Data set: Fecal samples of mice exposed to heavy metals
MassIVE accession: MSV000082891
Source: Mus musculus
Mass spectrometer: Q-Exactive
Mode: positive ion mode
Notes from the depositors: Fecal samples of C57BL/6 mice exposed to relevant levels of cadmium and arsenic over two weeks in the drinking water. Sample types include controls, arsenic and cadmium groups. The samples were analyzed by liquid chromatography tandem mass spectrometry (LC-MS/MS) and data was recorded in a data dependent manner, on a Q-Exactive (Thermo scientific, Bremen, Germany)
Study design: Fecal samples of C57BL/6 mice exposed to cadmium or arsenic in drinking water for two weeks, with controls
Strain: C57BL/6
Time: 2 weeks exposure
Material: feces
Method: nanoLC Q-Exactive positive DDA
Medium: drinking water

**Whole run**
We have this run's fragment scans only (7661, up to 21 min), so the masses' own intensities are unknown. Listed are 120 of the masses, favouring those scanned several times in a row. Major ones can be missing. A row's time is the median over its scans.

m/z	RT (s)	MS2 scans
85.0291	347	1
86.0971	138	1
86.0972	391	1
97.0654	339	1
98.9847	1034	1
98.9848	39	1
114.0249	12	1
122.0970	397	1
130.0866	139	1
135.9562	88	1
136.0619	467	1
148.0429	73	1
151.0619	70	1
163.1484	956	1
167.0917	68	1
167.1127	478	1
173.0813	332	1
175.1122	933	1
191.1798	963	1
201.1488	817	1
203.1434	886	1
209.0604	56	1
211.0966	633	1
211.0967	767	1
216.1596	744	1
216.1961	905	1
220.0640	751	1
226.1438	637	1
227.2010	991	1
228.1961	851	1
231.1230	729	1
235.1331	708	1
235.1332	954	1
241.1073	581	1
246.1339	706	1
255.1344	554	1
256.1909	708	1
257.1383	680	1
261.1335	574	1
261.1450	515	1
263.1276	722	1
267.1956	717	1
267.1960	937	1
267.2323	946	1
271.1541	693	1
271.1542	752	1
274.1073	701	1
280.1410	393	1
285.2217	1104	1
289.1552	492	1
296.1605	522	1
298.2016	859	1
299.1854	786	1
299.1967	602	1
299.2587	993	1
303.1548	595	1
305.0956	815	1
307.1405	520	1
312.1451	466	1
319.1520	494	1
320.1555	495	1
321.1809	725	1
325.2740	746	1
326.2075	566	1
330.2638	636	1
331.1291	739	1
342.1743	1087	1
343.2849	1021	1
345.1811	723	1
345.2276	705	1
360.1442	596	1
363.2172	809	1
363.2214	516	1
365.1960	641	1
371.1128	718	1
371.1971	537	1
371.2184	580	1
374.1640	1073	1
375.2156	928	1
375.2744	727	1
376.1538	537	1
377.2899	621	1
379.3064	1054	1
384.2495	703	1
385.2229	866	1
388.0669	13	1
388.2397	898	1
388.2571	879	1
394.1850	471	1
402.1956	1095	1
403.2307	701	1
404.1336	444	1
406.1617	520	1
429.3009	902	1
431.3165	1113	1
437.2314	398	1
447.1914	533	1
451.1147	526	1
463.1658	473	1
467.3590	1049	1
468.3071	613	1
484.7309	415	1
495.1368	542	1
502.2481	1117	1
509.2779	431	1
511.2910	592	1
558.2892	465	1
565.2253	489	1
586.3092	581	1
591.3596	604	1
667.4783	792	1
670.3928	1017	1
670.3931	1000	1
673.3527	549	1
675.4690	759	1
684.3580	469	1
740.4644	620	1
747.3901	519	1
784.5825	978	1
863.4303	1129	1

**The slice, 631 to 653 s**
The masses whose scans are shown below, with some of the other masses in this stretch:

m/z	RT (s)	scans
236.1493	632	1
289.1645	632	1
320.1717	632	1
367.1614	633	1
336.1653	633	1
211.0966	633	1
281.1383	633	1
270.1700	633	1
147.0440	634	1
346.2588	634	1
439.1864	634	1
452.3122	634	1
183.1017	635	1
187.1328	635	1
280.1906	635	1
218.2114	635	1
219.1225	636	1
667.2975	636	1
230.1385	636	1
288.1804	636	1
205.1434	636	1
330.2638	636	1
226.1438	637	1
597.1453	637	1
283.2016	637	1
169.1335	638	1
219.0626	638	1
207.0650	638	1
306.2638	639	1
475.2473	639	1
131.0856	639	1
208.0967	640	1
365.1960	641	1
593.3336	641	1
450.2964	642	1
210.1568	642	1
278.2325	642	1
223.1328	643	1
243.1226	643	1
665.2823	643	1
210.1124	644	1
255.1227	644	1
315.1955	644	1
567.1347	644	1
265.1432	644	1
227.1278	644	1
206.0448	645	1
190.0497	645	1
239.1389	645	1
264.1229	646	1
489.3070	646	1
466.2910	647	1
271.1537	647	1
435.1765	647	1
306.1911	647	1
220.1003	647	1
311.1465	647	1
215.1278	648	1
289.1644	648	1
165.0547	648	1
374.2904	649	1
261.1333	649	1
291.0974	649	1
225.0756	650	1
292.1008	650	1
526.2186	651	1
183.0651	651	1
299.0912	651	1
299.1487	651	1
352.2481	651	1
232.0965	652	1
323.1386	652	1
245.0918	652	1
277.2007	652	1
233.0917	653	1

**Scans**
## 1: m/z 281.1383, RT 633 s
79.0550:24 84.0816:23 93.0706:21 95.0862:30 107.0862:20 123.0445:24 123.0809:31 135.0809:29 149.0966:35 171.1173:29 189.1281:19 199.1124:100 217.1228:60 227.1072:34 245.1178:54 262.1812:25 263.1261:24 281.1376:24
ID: Mass differences fit 2 H2O to 245.1178, 3 H2O to 227.1072, CH2O2 + H2O to 217.1228, C5H8O4 to 149.0966. Small ions: 171.1173 C13H15+, 107.0862 C8H11+, 95.0862 C7H11+, 93.0706 C7H9+, 84.0816 C5H10N+, 79.0550 C6H7+. No formula scored well. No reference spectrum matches.

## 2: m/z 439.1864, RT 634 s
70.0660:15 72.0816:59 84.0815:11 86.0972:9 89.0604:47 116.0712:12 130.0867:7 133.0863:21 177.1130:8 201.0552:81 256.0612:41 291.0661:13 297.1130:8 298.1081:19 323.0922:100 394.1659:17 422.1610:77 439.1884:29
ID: Ion C24H27N2O6+, likely [M+H]+ of C24H26N2O6; structure open. A better scan would help confirm this.
Peak assignments: 70.0660: C4H8N+; 72.0816: C4H10N+; 84.0815: C5H10N+; 86.0972: C5H12N+; 116.0712: C5H10NO2+; 130.0867: C6H12NO2+; 201.0552: C12H9O3+; 256.0612: C14H10NO4+; 291.0661: C18H11O4+; 297.1130: C18H17O4+; 298.1081: C17H16NO4+; 323.0922: C19H15O5+; 394.1659: C23H24NO5+ (loss of CH3NO); 422.1610: C24H24NO6+ (loss of NH3); 439.1884: C24H27N2O6+ (precursor)

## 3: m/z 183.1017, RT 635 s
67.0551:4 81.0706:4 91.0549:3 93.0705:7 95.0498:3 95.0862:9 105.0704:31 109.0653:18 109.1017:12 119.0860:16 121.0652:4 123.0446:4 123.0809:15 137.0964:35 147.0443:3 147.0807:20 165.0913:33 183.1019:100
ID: Ion C10H15O3+, likely [M+H]+ of C10H14O3; structure open.
Peak assignments: 67.0551: C5H7+; 81.0706: C6H9+; 91.0549: C7H7+ (loss of C3H8O3); 93.0705: C7H9+ (loss of C3H6O3); 95.0498: C6H7O+ (loss of C4H8O2); 95.0862: C7H11+ (loss of C3H4O3); 105.0704: C8H9+ (loss of C2H6O3); 109.0653: C7H9O+ (loss of C3H6O2); 109.1017: C8H13+ (loss of C2H2O3); 119.0860: C9H11+ (loss of CH2O2 + H2O); 121.0652: C8H9O+ (loss of C2H6O2); 123.0446: C7H7O2+ (loss of C3H8O); 123.0809: C8H11O+ (loss of C2H4O2); 137.0964: C9H13O+ (loss of CH2O2); 147.0807: C10H11O+ (loss of 2 H2O); 165.0913: C10H13O2+ (loss of H2O); 183.1019: C10H15O3+ (precursor)

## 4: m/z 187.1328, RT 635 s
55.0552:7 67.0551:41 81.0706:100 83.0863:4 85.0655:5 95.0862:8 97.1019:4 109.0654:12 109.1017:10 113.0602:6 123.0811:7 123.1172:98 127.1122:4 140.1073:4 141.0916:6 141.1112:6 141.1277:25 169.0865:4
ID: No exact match. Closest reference: 3-hydroxy-8-undecenoic acid, CCC=CCCCCC(O)CC(=O)O ([M+H]+ 201.1485), shifted by -14.0157 (-CH2). 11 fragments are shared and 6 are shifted. Likely C10H18O3, observed as [M+H]+. Most simply one CH2 fewer (demethylated form or lower homolog), position undetermined. The link is tentative.
Peak assignments: 55.0552: C4H7+; 67.0551: C5H7+; 81.0706: C6H9+; 83.0863: C6H11+; 85.0655: C5H9O+; 95.0862: C7H11+ (loss of C3H8O3); 97.1019: C7H13+ (loss of C3H6O3); 109.0654: C7H9O+; 109.1017: C8H13+ (loss of C2H6O3); 113.0602: C6H9O2+ (loss of C4H10O); 123.0811: C8H11O+; 123.1172: C9H15+ (loss of CH2O2 + H2O); 127.1122: C8H15O+ (loss of C2H4O2); 141.1277: C9H17O+ (loss of CH2O2)

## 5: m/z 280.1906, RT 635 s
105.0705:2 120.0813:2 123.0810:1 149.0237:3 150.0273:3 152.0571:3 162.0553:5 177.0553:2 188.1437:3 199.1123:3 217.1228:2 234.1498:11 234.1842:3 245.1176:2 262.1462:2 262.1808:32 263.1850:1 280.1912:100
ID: Ion formula probably C16H26NO3+.
Peak assignments: 105.0705: C8H9+; 120.0813: C8H10N+; 123.0810: C8H11O+; 149.0237: C8H5O3+; 188.1437: C13H18N+ (loss of C3H8O3); 199.1123: C14H15O+; 217.1228: C14H17O2+; 234.1498: C14H20NO2+ (loss of C2H6O); 262.1808: C16H24NO2+ (loss of H2O); 280.1912: C16H26NO3+ (precursor)

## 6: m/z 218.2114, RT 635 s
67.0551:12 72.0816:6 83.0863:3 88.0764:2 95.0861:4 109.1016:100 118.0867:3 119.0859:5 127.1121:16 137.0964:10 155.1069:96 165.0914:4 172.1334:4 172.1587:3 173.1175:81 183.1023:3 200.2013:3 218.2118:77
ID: Ion formula probably C12H28NO2+. Much of the strong signal is not assigned to this ion.

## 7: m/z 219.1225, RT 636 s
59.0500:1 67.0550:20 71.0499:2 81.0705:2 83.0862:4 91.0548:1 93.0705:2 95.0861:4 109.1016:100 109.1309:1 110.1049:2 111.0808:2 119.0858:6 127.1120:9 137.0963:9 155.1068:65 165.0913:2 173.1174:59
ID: Ion C10H19O5+, likely [M+H]+ of C10H18O5; structure open.
Possible structures for C10H18O5 [M+H]+ (probability): 2-Hydroxydecanedioic acid, O=C(O)CCCCCCCC(O)C(=O)O 44%; other 56%
Peak assignments: 67.0550: C5H7+; 95.0861: C7H11+; 109.1016: C8H13+; 119.0858: C9H11+; 127.1120: C8H15O+ (loss of C2H4O4); 137.0963: C9H13O+; 155.1068: C9H15O2+ (loss of CH2O2 + H2O); 173.1174: C9H17O3+ (loss of CH2O2)

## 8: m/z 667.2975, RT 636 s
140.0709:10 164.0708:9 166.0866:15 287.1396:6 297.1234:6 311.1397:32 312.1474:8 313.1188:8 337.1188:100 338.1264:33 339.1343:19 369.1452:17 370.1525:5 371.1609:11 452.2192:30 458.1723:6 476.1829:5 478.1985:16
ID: Ion formula probably C34H43N4O10+.
Peak assignments: 140.0709: C7H10NO2+; 164.0708: C9H10NO2+; 166.0866: C9H12NO2+; 287.1396: C16H19N2O3+; 297.1234: C17H17N2O3+; 311.1397: C18H19N2O3+; 313.1188: C17H17N2O4+; 337.1188: C19H17N2O4+; 338.1264: C16H20NO7+; 339.1343: C19H19N2O4+; 369.1452: C20H21N2O5+; 370.1525: C17H24NO8+; 371.1609: C20H23N2O5+; 452.2192: C25H30N3O5+; 458.1723: C26H24N3O5+; 476.1829: C26H26N3O6+; 478.1985: C26H28N3O6+

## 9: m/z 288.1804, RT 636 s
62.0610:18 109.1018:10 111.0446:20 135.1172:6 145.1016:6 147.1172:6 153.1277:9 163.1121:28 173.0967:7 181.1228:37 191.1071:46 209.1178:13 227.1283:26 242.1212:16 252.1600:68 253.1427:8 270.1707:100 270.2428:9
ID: Ion C14H26NO5+, likely [M+H]+ of C14H25NO5; structure open.
Possible structures for C14H25NO5 [M+H]+ (probability): O=C(O)CCCCCCCC(=O)CCC(=O)NCCO 15%; other 85%
Peak assignments: 62.0610: C2H8NO+; 109.1018: C8H13+; 111.0446: C6H7O2+; 135.1172: C10H15+; 145.1016: C11H13+; 147.1172: C11H15+; 153.1277: C10H17O+; 163.1121: C11H15O+; 173.0967: C12H13O+; 181.1228: C11H17O2+; 191.1071: C12H15O2+; 209.1178: C12H17O3+; 227.1283: C12H19O4+ (loss of C2H7NO); 252.1600: C14H22NO3+ (loss of 2 H2O); 270.1707: C14H24NO4+ (loss of H2O)

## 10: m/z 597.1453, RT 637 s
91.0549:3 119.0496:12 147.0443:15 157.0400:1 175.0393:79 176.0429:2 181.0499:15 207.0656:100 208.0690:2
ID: Ion formula probably C26H29O16+.
Peak assignments: 119.0496: C8H7O+; 147.0443: C9H7O2+; 175.0393: C10H7O3+; 181.0499: C9H9O4+; 207.0656: C11H11O4+

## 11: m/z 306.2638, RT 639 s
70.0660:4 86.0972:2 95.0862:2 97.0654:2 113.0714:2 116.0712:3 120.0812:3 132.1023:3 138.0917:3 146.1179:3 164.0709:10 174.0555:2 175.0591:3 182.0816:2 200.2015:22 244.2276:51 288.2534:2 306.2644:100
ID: Ion formula probably C16H36NO4+. This spectrum alone may not be enough to confirm it.
Possible structures for C16H35NO4 [M+H]+ (probability): 2-[2-[2-(2-hydroxyethoxy)ethyl-octylamino]ethoxy]ethanol, CCCCCCCCN(CCOCCO)CCOCCO 35%; other 65%
Peak assignments: 70.0660: C4H8N+; 86.0972: C5H12N+; 95.0862: C7H11+; 97.0654: C6H9O+; 116.0712: C5H10NO2+; 120.0812: C8H10N+; 132.1023: C6H14NO2+; 138.0917: C8H12NO+; 146.1179: C7H16NO2+; 200.2015: C12H26NO+; 244.2276: C14H30NO2+ (loss of C2H6O2); 306.2644: C16H36NO4+ (precursor)

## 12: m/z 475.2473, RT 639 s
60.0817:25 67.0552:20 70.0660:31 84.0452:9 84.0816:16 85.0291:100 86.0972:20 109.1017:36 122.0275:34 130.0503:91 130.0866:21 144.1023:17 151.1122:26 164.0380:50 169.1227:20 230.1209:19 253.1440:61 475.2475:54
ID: Ion C22H39N2O7S+, likely [M+H]+ of C22H38N2O7S; structure open.
Possible structures for C22H38N2O7S [M+H]+ (probability): CCCCCC=CC(CC(=O)OC(CC(=O)[O-])C[N+](C)(C)C)SCC(NC(C)=O)C(=O)O (in silico) 15%; other 85%
Peak assignments: 60.0817: C3H10N+; 67.0552: C5H7+; 70.0660: C4H8N+; 84.0452: C4H6NO+; 84.0816: C5H10N+; 85.0291: C4H5O2+; 86.0972: C5H12N+; 109.1017: C8H13+; 122.0275: C3H8NO2S+; 130.0503: C5H8NO3+; 130.0866: C6H12NO2+; 144.1023: C7H14NO2+; 151.1122: C10H15O+; 164.0380: C5H10NO3S+; 169.1227: C10H17O2+; 230.1209: C11H20NO2S+; 253.1440: C14H21O4+; 475.2475: C22H39N2O7S+ (precursor)

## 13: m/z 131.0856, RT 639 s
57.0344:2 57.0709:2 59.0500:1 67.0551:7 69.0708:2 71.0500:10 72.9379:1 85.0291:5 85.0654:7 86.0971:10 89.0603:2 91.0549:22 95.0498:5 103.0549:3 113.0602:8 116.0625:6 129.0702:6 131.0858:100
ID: Mass differences fit C2H4 to 103.0549. Small ions: 129.0702 C10H9+, 103.0549 C8H7+, 91.0549 C7H7+, 69.0708 C5H9+, 67.0551 C5H7+, 57.0709 C4H9+. No formula scored well. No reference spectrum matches.

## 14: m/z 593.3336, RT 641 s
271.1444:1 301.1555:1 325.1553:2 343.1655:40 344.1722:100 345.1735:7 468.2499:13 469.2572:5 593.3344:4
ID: Ion C33H45N4O6+, likely [M+H]+ of C33H44N4O6; structure open.
Possible structures for C33H44N4O6 [M+H]+ (probability): CCC1=C(C)C(Cc2[nH]c(C=C3N=C(CC4NC(=O)C(C)C4CC)C(C)=C3CCC(=O)O)c(CCC(=O)O)c2C)NC1=O (in silico) 16%; other 84%
Peak assignments: 343.1655: C19H23N2O4+; 344.1722: C14H24N4O6+•; 468.2499: C26H34N3O5+; 593.3344: C33H45N4O6+ (precursor)

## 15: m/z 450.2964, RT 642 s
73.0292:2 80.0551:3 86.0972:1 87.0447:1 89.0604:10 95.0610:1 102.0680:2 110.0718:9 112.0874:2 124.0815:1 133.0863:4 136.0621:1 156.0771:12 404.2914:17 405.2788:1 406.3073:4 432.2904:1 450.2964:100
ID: The ion is C24H40N3O5+. A better scan would help confirm this.
Peak assignments: 73.0292: C3H5O2+; 86.0972: C5H12N+; 87.0447: C4H7O2+; 95.0610: C5H7N2+; 110.0718: C5H8N3+; 112.0874: C5H10N3+; 156.0771: C6H10N3O2+; 404.2914: C23H38N3O3+ (loss of CH2O2); 405.2788: C23H37N2O4+ (loss of CH3NO); 406.3073: C23H40N3O3+ (loss of CO2); 450.2964: C24H40N3O5+ (precursor)

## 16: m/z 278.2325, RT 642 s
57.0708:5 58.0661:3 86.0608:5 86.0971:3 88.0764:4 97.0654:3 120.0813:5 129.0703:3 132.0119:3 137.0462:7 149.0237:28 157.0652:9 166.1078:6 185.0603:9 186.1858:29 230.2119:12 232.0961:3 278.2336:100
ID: Small ions: 88.0764 C4H10NO+, 86.0971 C5H12N+, 58.0661 C3H8N+, 57.0708 C4H9+. No formula scored well. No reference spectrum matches.

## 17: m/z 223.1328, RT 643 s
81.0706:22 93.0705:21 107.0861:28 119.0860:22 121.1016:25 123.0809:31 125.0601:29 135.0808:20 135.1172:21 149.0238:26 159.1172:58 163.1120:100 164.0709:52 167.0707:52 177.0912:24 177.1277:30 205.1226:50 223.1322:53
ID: Mass differences fit H2O to 205.1226, C4H8 to 167.0707, C2H4O2 to 163.1120, CH2O2 + H2O to 159.1172. Small ions: 159.1172 C12H15+, 135.1172 C10H15+, 121.1016 C9H13+, 119.0860 C9H11+, 107.0861 C8H11+, 93.0705 C7H9+, 81.0706 C6H9+. No formula scored well. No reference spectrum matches.

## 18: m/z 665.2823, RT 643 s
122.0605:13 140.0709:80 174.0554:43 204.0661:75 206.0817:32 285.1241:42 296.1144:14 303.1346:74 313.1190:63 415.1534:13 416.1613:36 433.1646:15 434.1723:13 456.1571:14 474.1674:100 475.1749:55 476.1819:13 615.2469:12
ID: Ion formula probably C34H41N4O10+.
Peak assignments: 122.0605: C7H8NO+; 140.0709: C7H10NO2+; 174.0554: C10H8NO2+; 204.0661: C11H10NO3+; 206.0817: C11H12NO3+; 285.1241: C16H17N2O3+; 296.1144: C14H18NO6+; 303.1346: C16H19N2O4+; 313.1190: C17H17N2O4+; 415.1534: C21H23N2O7+; 416.1613: C24H22N3O4+; 434.1723: C24H24N3O5+; 456.1571: C26H22N3O5+; 474.1674: C26H24N3O6+; 476.1819: C26H26N3O6+; 615.2469: C33H35N4O8+

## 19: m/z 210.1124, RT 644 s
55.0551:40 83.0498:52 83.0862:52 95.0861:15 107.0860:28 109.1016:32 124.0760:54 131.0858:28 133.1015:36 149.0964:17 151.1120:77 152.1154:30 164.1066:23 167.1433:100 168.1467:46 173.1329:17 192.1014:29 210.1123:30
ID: Ion C11H16NO3+, likely [M+H]+ of C11H15NO3; structure open. A better scan would help confirm this.
Peak assignments: 55.0551: C4H7+; 83.0498: C5H7O+; 83.0862: C6H11+; 95.0861: C7H11+; 107.0860: C8H11+; 109.1016: C8H13+; 124.0760: C7H10NO+ (loss of C4H6O2); 131.0858: C10H11+ (loss of CH5NO3); 133.1015: C10H13+ (loss of CH3NO3); 149.0964: C10H13O+ (loss of CH3NO2); 151.1120: C10H15O+ (loss of CHNO2); 210.1123: C11H16NO3+ (precursor)

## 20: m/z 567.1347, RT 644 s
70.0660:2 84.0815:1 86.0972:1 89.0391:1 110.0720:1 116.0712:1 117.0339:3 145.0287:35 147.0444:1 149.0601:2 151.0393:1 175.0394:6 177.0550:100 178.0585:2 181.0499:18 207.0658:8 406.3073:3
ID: Ion formula probably C25H27O15+.
Possible structures for C25H26O15 [M+H]+ (probability): COc1cc(C=CC(=O)OC(C(=O)O)C(O)C(O)C(OC(=O)c2cc(OC)c(O)c(OC)c2)C(=O)O)ccc1O (in silico) 13%; other 87%
Peak assignments: 145.0287: C9H5O2+; 175.0394: C10H7O3+; 177.0550: C10H9O3+; 181.0499: C9H9O4+; 207.0658: C11H11O4+

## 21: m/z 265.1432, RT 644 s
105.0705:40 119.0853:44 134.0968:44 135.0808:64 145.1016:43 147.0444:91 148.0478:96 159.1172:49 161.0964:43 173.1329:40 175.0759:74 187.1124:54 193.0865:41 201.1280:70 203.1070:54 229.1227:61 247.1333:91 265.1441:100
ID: Ion C15H21O4+, likely [M+H]+ of C15H20O4; structure open.
Peak assignments: 105.0705: C8H9+; 119.0853: C9H11+; 135.0808: C9H11O+; 145.1016: C11H13+; 147.0444: C9H7O2+; 159.1172: C12H15+; 161.0964: C11H13O+; 173.1329: C13H17+ (loss of C2H4O4); 175.0759: C11H11O2+ (loss of C4H10O2); 187.1124: C13H15O+ (loss of C2H6O3); 193.0865: C11H13O3+ (loss of C4H8O); 201.1280: C14H17O+ (loss of CH2O2 + H2O); 203.1070: C13H15O2+ (loss of C2H6O2); 229.1227: C15H17O2+ (loss of 2 H2O); 247.1333: C15H19O3+ (loss of H2O); 265.1441: C15H21O4+ (precursor)

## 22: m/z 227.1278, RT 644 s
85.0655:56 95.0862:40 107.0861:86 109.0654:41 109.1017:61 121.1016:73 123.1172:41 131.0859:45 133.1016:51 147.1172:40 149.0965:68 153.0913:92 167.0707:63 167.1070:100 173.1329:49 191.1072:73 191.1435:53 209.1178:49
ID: Ion C12H19O4+, likely [M+H]+ of C12H18O4; structure open. A better scan would help confirm this.
Peak assignments: 85.0655: C5H9O+; 95.0862: C7H11+; 107.0861: C8H11+; 109.0654: C7H9O+; 109.1017: C8H13+; 121.1016: C9H13+; 123.1172: C9H15+; 131.0859: C10H11+; 133.1016: C10H13+ (loss of C2H6O4); 147.1172: C11H15+ (loss of CH4O4); 149.0965: C10H13O+ (loss of C2H6O3); 153.0913: C9H13O2+ (loss of C3H6O2); 167.0707: C9H11O3+ (loss of C3H8O); 167.1070: C10H15O2+ (loss of C2H4O2); 191.1072: C12H15O2+ (loss of 2 H2O); 209.1178: C12H17O3+ (loss of H2O)

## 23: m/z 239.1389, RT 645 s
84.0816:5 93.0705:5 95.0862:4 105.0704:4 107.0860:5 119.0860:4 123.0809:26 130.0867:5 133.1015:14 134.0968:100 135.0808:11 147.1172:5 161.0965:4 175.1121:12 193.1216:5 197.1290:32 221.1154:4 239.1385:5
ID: Ion formula probably C12H19N2O3+.
Peak assignments: 84.0816: C5H10N+; 93.0705: C7H9+; 107.0860: C8H11+; 119.0860: C9H11+; 123.0809: C8H11O+; 130.0867: C6H12NO2+; 133.1015: C10H13+; 134.0968: C9H12N+; 135.0808: C9H11O+; 147.1172: C11H15+ (loss of CH4N2O3); 161.0965: C11H13O+ (loss of CH6N2O2); 197.1290: C10H17N2O2+ (loss of C2H2O); 239.1385: C12H19N2O3+ (precursor)

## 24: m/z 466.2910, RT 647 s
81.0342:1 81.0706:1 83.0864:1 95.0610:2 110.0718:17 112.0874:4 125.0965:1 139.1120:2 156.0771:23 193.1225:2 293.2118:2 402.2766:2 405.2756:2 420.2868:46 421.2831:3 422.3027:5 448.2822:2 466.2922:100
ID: Ion C24H40N3O6+, likely [M+H]+ of C24H39N3O6; structure open. A better scan would help confirm this.
Peak assignments: 95.0610: C5H7N2+; 110.0718: C5H8N3+; 112.0874: C5H10N3+; 156.0771: C6H10N3O2+; 293.2118: C18H29O3+; 402.2766: C23H36N3O3+ (loss of CH2O2 + H2O); 420.2868: C23H38N3O4+ (loss of CH2O2); 422.3027: C23H40N3O4+ (loss of CO2); 448.2822: C24H38N3O5+ (loss of H2O); 466.2922: C24H40N3O6+ (precursor)

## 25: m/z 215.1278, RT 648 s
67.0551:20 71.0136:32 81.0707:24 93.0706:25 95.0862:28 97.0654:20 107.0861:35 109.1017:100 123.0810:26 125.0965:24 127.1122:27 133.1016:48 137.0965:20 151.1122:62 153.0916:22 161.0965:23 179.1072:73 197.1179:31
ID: Ion C11H19O4+, likely [M+H]+ of C11H18O4; structure open.
Possible structures for C11H18O4 [M+H]+ (probability): 9,11-dioxoundecanoic acid, O=CCC(=O)CCCCCCCC(=O)O 20%; CC(=O)C(=O)CCCCCCCC(=O)O (in silico) 4%; other 76%
Peak assignments: 67.0551: C5H7+; 71.0136: C3H3O2+; 81.0707: C6H9+; 93.0706: C7H9+; 95.0862: C7H11+; 97.0654: C6H9O+; 107.0861: C8H11+; 109.1017: C8H13+; 123.0810: C8H11O+ (loss of C3H8O3); 125.0965: C8H13O+ (loss of C3H6O3); 127.1122: C8H15O+ (loss of C3H4O3); 133.1016: C10H13+; 137.0965: C9H13O+ (loss of C2H6O3); 151.1122: C10H15O+ (loss of CH2O2 + H2O); 153.0916: C9H13O2+ (loss of C2H6O2); 161.0965: C11H13O+ (loss of 3 H2O); 179.1072: C11H15O2+ (loss of 2 H2O); 197.1179: C11H17O3+ (loss of H2O)

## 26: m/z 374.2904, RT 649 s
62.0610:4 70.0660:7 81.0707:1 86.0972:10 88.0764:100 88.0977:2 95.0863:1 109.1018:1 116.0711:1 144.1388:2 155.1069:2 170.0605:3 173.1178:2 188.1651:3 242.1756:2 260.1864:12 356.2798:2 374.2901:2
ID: Ion formula probably C20H40NO5+. This spectrum alone may not be enough to confirm it.
Peak assignments: 260.1864: C13H26NO4+; 374.2901: C20H40NO5+ (precursor)

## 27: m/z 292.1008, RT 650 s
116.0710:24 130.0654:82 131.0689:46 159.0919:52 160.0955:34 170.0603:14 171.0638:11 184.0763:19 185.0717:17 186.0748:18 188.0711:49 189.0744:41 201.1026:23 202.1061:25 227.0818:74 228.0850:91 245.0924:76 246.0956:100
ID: The ion is C14H15N2O5+. Likely class: Carboxylic acids and derivatives. What was isolated is the M+1 isotope of that ion.

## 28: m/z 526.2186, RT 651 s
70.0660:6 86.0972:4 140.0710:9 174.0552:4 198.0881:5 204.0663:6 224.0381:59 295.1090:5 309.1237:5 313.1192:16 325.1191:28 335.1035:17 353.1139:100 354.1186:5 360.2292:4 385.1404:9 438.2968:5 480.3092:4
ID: Ion formula probably C27H32N3O8+.
Peak assignments: 70.0660: C4H8N+; 86.0972: C5H12N+; 140.0710: C7H10NO2+; 174.0552: C10H8NO2+; 198.0881: C8H12N3O3+; 204.0663: C11H10NO3+; 295.1090: C17H15N2O3+; 309.1237: C18H17N2O3+; 313.1192: C17H17N2O4+; 325.1191: C18H17N2O4+; 335.1035: C19H15N2O4+; 353.1139: C19H17N2O5+; 385.1404: C20H21N2O6+

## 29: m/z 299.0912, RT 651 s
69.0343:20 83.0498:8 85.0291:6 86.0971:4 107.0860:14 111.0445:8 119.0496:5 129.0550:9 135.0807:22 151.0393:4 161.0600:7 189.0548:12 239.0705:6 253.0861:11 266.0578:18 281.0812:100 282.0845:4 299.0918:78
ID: Ion C17H15O5+, likely [M+H]+ of C17H14O5; structure open.
Peak assignments: 69.0343: C4H5O+; 83.0498: C5H7O+; 85.0291: C4H5O2+; 111.0445: C6H7O2+; 119.0496: C8H7O+; 129.0550: C6H9O3+; 135.0807: C9H11O+; 161.0600: C10H9O2+; 189.0548: C11H9O3+; 239.0705: C15H11O3+ (loss of C2H4O2); 253.0861: C16H13O3+ (loss of CH2O2); 266.0578: C16H10O4+•; 281.0812: C17H13O4+ (loss of H2O); 299.0918: C17H15O5+ (precursor)

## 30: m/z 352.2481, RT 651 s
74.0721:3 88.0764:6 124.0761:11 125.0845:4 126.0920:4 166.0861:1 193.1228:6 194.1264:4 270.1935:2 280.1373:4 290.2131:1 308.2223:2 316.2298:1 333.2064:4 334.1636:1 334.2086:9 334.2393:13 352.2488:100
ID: Ion C20H34NO4+, likely [M+H]+ of C20H33NO4; structure open. A better scan would help confirm this.
Peak assignments: 88.0764: C4H10NO+; 124.0761: C7H10NO+; 126.0920: C7H12NO+; 166.0861: C9H12NO2+; 193.1228: C12H17O2+; 290.2131: C18H28NO2+ (loss of C2H6O2); 308.2223: C18H30NO3+ (loss of C2H4O); 316.2298: C20H30NO2+ (loss of 2 H2O); 334.2393: C20H32NO3+ (loss of H2O); 352.2488: C20H34NO4+ (precursor)

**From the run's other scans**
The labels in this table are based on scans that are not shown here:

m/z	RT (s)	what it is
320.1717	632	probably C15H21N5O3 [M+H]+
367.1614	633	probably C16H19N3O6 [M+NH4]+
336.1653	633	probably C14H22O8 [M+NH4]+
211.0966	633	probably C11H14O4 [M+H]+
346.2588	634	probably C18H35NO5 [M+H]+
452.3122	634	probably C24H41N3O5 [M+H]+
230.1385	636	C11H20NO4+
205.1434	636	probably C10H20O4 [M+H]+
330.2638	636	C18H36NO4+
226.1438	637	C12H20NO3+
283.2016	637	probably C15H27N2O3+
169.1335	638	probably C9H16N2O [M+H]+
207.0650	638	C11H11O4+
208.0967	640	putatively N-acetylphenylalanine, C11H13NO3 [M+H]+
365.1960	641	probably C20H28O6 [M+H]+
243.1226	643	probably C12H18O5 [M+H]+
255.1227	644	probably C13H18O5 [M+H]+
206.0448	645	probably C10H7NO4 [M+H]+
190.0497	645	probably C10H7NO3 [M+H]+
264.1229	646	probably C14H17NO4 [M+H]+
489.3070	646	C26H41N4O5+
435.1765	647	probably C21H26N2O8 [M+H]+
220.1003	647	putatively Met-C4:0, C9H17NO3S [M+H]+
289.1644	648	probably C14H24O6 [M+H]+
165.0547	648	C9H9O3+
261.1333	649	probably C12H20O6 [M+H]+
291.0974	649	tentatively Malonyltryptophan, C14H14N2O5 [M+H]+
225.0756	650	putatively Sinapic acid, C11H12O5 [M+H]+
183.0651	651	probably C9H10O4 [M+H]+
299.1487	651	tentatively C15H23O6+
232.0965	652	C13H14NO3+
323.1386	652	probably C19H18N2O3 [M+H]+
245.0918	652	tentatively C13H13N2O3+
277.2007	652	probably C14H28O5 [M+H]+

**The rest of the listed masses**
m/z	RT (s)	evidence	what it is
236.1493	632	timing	probably [M+NH4]+ of the molecule that gives 219.1225 (C10H18O5)
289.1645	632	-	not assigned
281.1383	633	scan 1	not assigned
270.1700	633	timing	probably [M+H-H2O]+ of the molecule that gives 288.1804 (C14H25NO5)
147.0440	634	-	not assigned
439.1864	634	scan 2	probably C24H26N2O6 [M+H]+
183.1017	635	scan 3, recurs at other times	probably C10H14O3 [M+H]+ (perhaps background, or a peak's tail)
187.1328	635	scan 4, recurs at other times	probably C10H18O3 [M+H]+ (perhaps background, or a peak's tail)
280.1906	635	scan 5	tentatively C16H26NO3+
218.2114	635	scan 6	tentatively C12H28NO2+ (the spectrum may be mixed)
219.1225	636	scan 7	probably C10H18O5 [M+H]+
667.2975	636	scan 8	tentatively C34H43N4O10+
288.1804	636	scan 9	probably C14H25NO5 [M+H]+
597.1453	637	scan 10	tentatively C26H29O16+
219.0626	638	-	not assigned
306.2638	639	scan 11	tentatively C16H36NO4+
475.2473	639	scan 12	probably C22H38N2O7S [M+H]+
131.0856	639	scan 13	not assigned
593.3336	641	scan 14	probably C33H44N4O6 [M+H]+
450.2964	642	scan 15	probably C24H40N3O5+
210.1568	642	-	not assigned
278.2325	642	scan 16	not assigned
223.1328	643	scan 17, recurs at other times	not assigned (perhaps background, or a peak's tail)
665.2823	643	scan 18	tentatively C34H41N4O10+
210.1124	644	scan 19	probably C11H15NO3 [M+H]+
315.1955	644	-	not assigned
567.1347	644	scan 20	tentatively C25H27O15+
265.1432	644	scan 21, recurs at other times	probably C15H20O4 [M+H]+ (perhaps background, or a peak's tail)
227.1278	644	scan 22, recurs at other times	probably C12H18O4 [M+H]+ (perhaps background, or a peak's tail)
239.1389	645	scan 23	tentatively C12H19N2O3+
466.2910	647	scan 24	probably C24H39N3O6 [M+H]+
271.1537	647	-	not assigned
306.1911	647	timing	probably [M+NH4]+ of the molecule that gives 289.1644 (C14H24O6)
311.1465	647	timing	probably [M+Na]+ of the molecule that gives 289.1644 (C14H24O6)
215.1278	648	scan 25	probably C11H18O4 [M+H]+
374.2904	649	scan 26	tentatively C20H40NO5+
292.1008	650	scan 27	perhaps an isotope peak of C14H15N2O5+
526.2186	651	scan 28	tentatively C27H32N3O8+
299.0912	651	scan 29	probably C17H14O5 [M+H]+
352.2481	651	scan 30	probably C20H33NO4 [M+H]+
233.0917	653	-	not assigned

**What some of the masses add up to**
- At 636 s, 2 masses probably come from one molecule, C10H18O5: 219.1225 [M+H]+ and 236.1493 [M+NH4]+.
- At 636 s, 2 masses probably come from one molecule, C14H25NO5: 288.1804 [M+H]+ and 270.1700 [M+H-H2O]+.
- At 648 s, 3 masses probably come from one molecule, C14H24O6: 289.1644 [M+H]+, 311.1465 [M+Na]+ and 306.1911 [M+NH4]+.